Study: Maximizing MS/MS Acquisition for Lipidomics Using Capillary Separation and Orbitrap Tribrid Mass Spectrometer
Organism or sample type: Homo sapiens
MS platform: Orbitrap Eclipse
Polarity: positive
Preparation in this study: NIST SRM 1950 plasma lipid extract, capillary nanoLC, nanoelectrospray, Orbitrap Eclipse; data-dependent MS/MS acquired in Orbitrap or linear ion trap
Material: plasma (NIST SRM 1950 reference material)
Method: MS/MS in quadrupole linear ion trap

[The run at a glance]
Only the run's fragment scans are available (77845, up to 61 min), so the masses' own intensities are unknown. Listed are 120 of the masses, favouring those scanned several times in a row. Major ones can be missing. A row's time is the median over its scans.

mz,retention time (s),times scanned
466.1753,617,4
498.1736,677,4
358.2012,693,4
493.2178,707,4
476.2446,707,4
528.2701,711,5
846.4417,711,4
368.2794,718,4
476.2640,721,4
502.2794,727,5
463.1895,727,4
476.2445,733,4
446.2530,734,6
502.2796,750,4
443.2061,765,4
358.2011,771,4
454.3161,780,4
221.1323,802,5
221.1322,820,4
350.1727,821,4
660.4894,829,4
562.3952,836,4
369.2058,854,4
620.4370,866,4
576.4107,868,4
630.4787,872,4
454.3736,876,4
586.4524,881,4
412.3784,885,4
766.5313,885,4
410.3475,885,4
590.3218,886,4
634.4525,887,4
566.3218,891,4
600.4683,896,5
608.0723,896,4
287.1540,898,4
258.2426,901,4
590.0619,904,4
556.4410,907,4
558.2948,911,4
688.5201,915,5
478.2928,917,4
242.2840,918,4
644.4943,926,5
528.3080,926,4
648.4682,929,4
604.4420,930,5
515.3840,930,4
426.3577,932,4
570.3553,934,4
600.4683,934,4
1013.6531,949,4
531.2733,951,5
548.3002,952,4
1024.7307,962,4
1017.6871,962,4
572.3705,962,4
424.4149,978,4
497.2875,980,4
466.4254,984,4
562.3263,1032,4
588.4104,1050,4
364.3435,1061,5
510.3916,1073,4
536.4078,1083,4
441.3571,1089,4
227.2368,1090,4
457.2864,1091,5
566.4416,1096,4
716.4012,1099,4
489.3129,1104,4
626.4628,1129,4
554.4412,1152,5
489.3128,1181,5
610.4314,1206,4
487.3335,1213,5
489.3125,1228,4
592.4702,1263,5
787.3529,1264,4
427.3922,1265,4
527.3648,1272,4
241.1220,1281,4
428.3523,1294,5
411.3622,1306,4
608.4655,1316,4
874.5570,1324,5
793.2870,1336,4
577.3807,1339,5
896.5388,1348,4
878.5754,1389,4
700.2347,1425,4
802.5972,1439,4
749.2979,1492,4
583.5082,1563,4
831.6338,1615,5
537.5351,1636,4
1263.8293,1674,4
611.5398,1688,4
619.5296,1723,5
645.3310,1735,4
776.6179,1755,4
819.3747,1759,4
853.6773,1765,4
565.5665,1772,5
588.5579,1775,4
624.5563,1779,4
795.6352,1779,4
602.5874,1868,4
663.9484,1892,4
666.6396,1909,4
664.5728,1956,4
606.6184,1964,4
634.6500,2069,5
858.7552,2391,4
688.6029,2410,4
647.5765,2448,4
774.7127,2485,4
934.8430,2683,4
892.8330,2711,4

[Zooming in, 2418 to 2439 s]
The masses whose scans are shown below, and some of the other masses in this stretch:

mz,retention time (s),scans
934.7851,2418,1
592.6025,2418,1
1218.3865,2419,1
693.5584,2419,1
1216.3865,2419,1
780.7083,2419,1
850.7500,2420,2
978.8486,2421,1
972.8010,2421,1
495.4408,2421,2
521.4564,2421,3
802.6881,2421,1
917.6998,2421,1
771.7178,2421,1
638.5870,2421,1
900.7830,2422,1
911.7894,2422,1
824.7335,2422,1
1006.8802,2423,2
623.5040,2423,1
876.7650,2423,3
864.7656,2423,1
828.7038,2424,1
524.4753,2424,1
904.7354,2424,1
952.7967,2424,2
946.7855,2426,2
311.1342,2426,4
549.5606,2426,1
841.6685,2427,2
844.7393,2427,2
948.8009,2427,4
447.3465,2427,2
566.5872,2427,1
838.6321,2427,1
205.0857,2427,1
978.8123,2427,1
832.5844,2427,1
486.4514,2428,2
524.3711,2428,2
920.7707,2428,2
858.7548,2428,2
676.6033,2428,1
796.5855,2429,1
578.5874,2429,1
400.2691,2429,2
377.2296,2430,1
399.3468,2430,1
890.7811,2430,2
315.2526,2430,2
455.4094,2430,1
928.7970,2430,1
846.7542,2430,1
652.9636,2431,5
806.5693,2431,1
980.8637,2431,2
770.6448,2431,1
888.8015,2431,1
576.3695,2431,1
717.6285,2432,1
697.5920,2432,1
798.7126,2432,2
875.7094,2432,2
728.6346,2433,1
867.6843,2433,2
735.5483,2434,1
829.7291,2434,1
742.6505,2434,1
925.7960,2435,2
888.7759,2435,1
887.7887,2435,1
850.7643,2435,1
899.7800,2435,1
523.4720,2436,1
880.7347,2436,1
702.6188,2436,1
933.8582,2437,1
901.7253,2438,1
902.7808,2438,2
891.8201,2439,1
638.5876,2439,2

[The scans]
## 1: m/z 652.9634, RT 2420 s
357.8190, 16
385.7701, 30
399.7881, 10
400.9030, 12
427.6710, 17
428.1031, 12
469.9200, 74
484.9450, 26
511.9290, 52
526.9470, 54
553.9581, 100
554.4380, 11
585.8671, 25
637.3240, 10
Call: Likely inorganic or metal-containing ion. Estimated probability 0.65.

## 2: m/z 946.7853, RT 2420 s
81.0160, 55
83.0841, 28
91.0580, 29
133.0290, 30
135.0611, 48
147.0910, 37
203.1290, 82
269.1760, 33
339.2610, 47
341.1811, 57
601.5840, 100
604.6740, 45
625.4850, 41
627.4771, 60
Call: Ion formula probably C61H104NO6+.

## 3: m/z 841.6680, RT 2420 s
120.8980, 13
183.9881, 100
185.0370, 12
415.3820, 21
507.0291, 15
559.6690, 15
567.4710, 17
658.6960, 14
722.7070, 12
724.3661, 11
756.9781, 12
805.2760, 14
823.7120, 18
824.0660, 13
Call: Ion formula probably C51H94KO6+. This ion alone may not settle the call.

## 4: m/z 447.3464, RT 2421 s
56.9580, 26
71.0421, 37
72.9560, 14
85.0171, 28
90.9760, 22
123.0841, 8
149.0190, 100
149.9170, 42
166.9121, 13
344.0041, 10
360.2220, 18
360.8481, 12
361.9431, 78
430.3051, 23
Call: Ion formula probably C28H47O4+. Much of the strong signal is not assigned to this ion.

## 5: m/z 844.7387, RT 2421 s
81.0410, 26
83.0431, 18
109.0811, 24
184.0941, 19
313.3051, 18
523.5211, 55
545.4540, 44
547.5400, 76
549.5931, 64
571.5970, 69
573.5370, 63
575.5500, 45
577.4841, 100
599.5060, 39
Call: The ion is C53H98NO6+.

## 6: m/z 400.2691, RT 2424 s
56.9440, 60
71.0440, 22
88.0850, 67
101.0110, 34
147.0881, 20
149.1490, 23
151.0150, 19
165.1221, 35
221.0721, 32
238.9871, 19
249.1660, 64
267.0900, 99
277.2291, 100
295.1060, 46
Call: Ion formula probably C21H38NO6+. Much of the strong signal is not assigned to this ion.

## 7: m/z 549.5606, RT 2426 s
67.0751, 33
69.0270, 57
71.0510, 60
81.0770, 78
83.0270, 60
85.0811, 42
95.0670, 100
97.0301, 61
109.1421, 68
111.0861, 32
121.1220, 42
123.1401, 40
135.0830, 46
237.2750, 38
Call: No formula scored well. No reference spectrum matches.

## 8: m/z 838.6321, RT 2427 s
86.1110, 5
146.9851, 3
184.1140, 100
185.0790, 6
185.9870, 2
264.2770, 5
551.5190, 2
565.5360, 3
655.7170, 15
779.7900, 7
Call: Ion formula probably C48H89NO8P+. Much of the strong signal is not assigned to this ion.

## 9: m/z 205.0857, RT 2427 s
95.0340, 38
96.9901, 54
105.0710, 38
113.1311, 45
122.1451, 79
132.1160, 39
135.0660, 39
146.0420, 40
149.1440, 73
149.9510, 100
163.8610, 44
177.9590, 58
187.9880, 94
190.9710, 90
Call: No formula scored well. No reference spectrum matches.

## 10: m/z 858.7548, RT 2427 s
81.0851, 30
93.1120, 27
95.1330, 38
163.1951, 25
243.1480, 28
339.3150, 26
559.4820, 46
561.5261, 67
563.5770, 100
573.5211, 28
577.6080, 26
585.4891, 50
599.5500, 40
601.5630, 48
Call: The ion is C54H100NO6+.

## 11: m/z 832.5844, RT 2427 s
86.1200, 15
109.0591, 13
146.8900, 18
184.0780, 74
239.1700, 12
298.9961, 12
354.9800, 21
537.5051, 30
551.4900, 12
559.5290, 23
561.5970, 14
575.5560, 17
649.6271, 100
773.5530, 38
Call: Probably PC 40:7, C48H82NO8P, as [M+H]+.

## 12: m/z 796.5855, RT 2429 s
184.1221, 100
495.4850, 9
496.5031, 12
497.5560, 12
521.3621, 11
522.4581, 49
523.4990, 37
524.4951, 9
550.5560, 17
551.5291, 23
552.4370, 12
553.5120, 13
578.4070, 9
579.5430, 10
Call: Ion formula probably C45H83NO8P+.

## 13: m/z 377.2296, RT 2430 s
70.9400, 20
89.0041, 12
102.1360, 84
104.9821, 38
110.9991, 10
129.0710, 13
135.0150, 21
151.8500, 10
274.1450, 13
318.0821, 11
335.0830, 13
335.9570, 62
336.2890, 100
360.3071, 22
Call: Ion formula probably C20H34NaO5+. Much of the strong signal is not assigned to this ion.

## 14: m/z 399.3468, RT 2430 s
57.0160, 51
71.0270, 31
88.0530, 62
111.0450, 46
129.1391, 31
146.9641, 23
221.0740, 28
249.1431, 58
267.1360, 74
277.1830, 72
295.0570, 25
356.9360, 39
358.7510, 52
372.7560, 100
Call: Ion formula probably C24H47O4+. This scan alone may not settle the call. Much of the strong signal is not assigned to this ion.

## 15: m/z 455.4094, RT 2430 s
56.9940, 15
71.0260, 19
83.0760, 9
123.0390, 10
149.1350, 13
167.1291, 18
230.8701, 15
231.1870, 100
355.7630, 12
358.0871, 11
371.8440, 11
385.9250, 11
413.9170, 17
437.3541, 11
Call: Ion formula probably C28H55O4+. This scan alone may not settle the call. Much of the strong signal is not assigned to this ion.

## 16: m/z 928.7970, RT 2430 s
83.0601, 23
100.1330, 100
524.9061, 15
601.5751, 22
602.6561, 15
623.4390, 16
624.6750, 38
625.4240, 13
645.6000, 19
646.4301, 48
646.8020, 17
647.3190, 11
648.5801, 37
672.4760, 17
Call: Ion formula probably C58H106NO7+.

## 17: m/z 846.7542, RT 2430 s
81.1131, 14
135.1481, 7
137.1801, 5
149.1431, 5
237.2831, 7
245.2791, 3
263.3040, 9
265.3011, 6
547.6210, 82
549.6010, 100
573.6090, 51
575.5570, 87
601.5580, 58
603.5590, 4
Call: Ion formula probably C53H100NO6+. This scan alone may not settle the call.

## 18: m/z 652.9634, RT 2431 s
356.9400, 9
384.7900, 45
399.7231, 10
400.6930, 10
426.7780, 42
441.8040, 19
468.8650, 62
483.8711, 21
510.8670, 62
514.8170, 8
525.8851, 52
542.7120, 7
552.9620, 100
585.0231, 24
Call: Likely inorganic or metal-containing ion. Estimated probability 0.65.

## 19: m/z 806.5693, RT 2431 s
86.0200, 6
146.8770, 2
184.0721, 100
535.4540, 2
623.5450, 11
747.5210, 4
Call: Fragments are those of a phosphatidylcholine. Mass fits PC 38:6, C46H80NO8P, as [M+H]+. Sum composition; the individual chains are not resolved.
Peak formulas, by exact mass: 184.0721: C5H15NO4P+

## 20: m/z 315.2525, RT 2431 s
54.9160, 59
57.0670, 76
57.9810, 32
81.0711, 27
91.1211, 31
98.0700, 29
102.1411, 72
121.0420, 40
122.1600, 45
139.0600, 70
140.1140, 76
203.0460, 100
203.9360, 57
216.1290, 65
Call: Ion formula probably C18H35O4+. This scan alone may not settle the call. Much of the strong signal is not assigned to this ion.

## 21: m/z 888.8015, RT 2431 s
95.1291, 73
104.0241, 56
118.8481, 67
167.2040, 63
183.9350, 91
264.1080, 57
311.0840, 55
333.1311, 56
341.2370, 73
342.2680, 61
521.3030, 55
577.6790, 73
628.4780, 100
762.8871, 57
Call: Ion formula probably C56H106NO6+. Much of the strong signal is not assigned to this ion.

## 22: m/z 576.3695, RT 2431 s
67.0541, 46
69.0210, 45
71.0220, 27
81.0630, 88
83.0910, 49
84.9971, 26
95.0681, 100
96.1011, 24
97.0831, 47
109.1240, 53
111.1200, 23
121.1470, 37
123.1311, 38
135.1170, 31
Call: No formula scored well. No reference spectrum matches.

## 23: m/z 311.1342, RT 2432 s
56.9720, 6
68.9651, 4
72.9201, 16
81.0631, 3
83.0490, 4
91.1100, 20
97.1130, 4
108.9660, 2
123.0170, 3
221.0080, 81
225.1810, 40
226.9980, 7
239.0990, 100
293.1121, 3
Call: Likely siloxane background ion. This scan alone may not settle the call. Estimated probability 0.93.

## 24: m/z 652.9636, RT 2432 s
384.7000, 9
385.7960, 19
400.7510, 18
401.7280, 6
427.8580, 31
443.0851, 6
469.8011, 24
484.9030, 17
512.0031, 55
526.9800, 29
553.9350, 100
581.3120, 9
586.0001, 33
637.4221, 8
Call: Likely inorganic or metal-containing ion. Estimated probability 0.65.

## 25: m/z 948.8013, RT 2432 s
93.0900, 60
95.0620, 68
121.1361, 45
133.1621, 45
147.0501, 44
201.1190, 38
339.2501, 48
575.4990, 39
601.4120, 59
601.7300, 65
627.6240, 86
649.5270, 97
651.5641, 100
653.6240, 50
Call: The ion is C61H106NO6+. Much of the strong signal is not assigned to this ion.

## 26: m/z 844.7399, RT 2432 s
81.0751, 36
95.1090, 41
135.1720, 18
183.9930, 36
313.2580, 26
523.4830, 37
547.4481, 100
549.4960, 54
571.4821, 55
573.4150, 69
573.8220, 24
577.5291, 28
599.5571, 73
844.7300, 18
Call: Ion formula probably C53H98NO6+. Much of the strong signal is not assigned to this ion.

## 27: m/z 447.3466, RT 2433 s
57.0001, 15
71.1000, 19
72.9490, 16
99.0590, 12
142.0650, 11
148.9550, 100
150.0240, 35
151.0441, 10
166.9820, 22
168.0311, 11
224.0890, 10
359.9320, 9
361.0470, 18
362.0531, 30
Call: Ion formula probably C28H47O4+. Much of the strong signal is not assigned to this ion.

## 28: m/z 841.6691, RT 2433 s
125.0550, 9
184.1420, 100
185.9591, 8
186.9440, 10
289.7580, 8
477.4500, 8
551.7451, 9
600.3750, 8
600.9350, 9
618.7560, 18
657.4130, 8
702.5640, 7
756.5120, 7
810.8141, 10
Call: Ion formula probably C51H94KO6+. This ion alone may not settle the call. Much of the strong signal is not assigned to this ion.

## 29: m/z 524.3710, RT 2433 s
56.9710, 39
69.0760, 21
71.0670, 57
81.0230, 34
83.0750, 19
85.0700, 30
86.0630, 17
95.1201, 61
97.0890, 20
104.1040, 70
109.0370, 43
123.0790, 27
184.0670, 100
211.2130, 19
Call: The ion is C26H55NO7P+.

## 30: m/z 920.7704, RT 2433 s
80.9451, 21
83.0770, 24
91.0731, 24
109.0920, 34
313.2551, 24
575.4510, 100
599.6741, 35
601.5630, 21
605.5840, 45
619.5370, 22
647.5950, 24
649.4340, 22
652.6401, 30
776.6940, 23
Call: The ion is C59H102NO6+.

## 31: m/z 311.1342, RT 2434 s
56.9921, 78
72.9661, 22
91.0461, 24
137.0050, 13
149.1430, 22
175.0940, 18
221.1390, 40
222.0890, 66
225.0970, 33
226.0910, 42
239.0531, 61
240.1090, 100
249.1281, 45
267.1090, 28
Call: Likely siloxane background ion. This scan alone may not settle the call. Estimated probability 0.93.

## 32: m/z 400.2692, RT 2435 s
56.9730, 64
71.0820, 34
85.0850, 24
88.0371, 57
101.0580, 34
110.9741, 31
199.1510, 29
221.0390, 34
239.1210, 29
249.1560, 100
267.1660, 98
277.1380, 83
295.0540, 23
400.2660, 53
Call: Ion formula probably C21H38NO6+. Much of the strong signal is not assigned to this ion.

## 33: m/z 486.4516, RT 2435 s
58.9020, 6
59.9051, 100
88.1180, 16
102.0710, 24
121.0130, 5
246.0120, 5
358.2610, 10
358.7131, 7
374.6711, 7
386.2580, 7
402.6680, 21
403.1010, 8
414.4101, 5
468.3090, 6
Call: Ion formula probably C29H60NO4+. Much of the strong signal is not assigned to this ion.

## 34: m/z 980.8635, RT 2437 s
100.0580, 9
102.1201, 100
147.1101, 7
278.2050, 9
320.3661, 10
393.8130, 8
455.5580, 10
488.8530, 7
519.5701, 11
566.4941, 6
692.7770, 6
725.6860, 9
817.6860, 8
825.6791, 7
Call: Ion formula probably C63H114NO6+. Much of the strong signal is not assigned to this ion.

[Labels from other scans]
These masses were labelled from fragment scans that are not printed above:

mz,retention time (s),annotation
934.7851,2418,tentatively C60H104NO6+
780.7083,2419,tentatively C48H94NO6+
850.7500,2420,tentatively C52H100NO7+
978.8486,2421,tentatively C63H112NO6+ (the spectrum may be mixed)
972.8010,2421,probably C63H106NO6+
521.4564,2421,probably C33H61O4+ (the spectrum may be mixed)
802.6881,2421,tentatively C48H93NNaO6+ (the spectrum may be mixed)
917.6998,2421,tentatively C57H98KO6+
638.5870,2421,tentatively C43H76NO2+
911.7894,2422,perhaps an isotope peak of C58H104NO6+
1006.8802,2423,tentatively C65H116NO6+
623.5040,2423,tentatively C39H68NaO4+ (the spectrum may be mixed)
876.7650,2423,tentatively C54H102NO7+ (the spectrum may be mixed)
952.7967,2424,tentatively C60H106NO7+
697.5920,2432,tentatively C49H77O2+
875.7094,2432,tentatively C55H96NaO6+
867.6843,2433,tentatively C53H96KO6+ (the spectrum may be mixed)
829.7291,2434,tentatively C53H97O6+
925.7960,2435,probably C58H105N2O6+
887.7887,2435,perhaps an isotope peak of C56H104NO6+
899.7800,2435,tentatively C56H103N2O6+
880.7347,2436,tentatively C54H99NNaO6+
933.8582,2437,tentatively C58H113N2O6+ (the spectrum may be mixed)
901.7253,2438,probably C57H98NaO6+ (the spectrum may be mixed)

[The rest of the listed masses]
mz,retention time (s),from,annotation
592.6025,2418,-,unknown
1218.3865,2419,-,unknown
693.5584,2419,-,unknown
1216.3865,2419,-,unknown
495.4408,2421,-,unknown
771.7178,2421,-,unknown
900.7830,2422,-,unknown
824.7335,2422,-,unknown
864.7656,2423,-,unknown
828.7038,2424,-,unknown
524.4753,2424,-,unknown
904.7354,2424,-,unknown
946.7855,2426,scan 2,tentatively C61H104NO6+
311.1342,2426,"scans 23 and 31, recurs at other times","probably a siloxane background ion (perhaps background, or a peak's tail)"
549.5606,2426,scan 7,unknown
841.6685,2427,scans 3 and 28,tentatively C51H94KO6+
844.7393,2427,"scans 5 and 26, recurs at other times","probably C53H98NO6+ (perhaps background, or a peak's tail)"
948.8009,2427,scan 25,probably C61H106NO6+ (the spectrum may be mixed)
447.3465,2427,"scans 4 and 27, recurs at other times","tentatively C28H47O4+ (the spectrum may be mixed) (perhaps background, or a peak's tail)"
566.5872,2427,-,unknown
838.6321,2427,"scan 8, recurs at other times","tentatively C48H89NO8P+ (the spectrum may be mixed) (perhaps background, or a peak's tail)"
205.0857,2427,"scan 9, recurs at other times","unknown (perhaps background, or a peak's tail)"
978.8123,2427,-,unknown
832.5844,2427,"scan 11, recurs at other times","likely PC 40:7, C48H82NO8P [M+H]+ (perhaps background, or a peak's tail)"
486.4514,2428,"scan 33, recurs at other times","tentatively C29H60NO4+ (the spectrum may be mixed) (perhaps background, or a peak's tail)"
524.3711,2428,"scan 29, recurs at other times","probably C26H55NO7P+ (perhaps background, or a peak's tail)"
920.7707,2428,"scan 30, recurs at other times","probably C59H102NO6+ (perhaps background, or a peak's tail)"
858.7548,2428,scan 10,probably C54H100NO6+
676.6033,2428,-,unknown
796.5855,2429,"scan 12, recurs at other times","tentatively C45H83NO8P+ (perhaps background, or a peak's tail)"
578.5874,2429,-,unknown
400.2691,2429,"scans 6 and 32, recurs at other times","tentatively C21H38NO6+ (the spectrum may be mixed) (perhaps background, or a peak's tail)"
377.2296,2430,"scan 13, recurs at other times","tentatively C20H34NaO5+ (the spectrum may be mixed) (perhaps background, or a peak's tail)"
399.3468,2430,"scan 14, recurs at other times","tentatively C24H47O4+ (the spectrum may be mixed) (perhaps background, or a peak's tail)"
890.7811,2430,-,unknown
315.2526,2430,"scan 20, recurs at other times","tentatively C18H35O4+ (the spectrum may be mixed) (perhaps background, or a peak's tail)"
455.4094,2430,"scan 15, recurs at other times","tentatively C28H55O4+ (the spectrum may be mixed) (perhaps background, or a peak's tail)"
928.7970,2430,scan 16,tentatively C58H106NO7+
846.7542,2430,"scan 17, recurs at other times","tentatively C53H100NO6+ (perhaps background, or a peak's tail)"
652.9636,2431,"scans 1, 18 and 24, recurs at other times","probably an inorganic or metal-containing ion (perhaps background, or a peak's tail)"
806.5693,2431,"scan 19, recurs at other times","PC 38:6, C46H80NO8P [M+H]+ (perhaps background, or a peak's tail)"
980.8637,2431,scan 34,tentatively C63H114NO6+ (the spectrum may be mixed)
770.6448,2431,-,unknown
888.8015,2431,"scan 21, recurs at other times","tentatively C56H106NO6+ (the spectrum may be mixed) (perhaps background, or a peak's tail)"
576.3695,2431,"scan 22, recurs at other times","unknown (perhaps background, or a peak's tail)"
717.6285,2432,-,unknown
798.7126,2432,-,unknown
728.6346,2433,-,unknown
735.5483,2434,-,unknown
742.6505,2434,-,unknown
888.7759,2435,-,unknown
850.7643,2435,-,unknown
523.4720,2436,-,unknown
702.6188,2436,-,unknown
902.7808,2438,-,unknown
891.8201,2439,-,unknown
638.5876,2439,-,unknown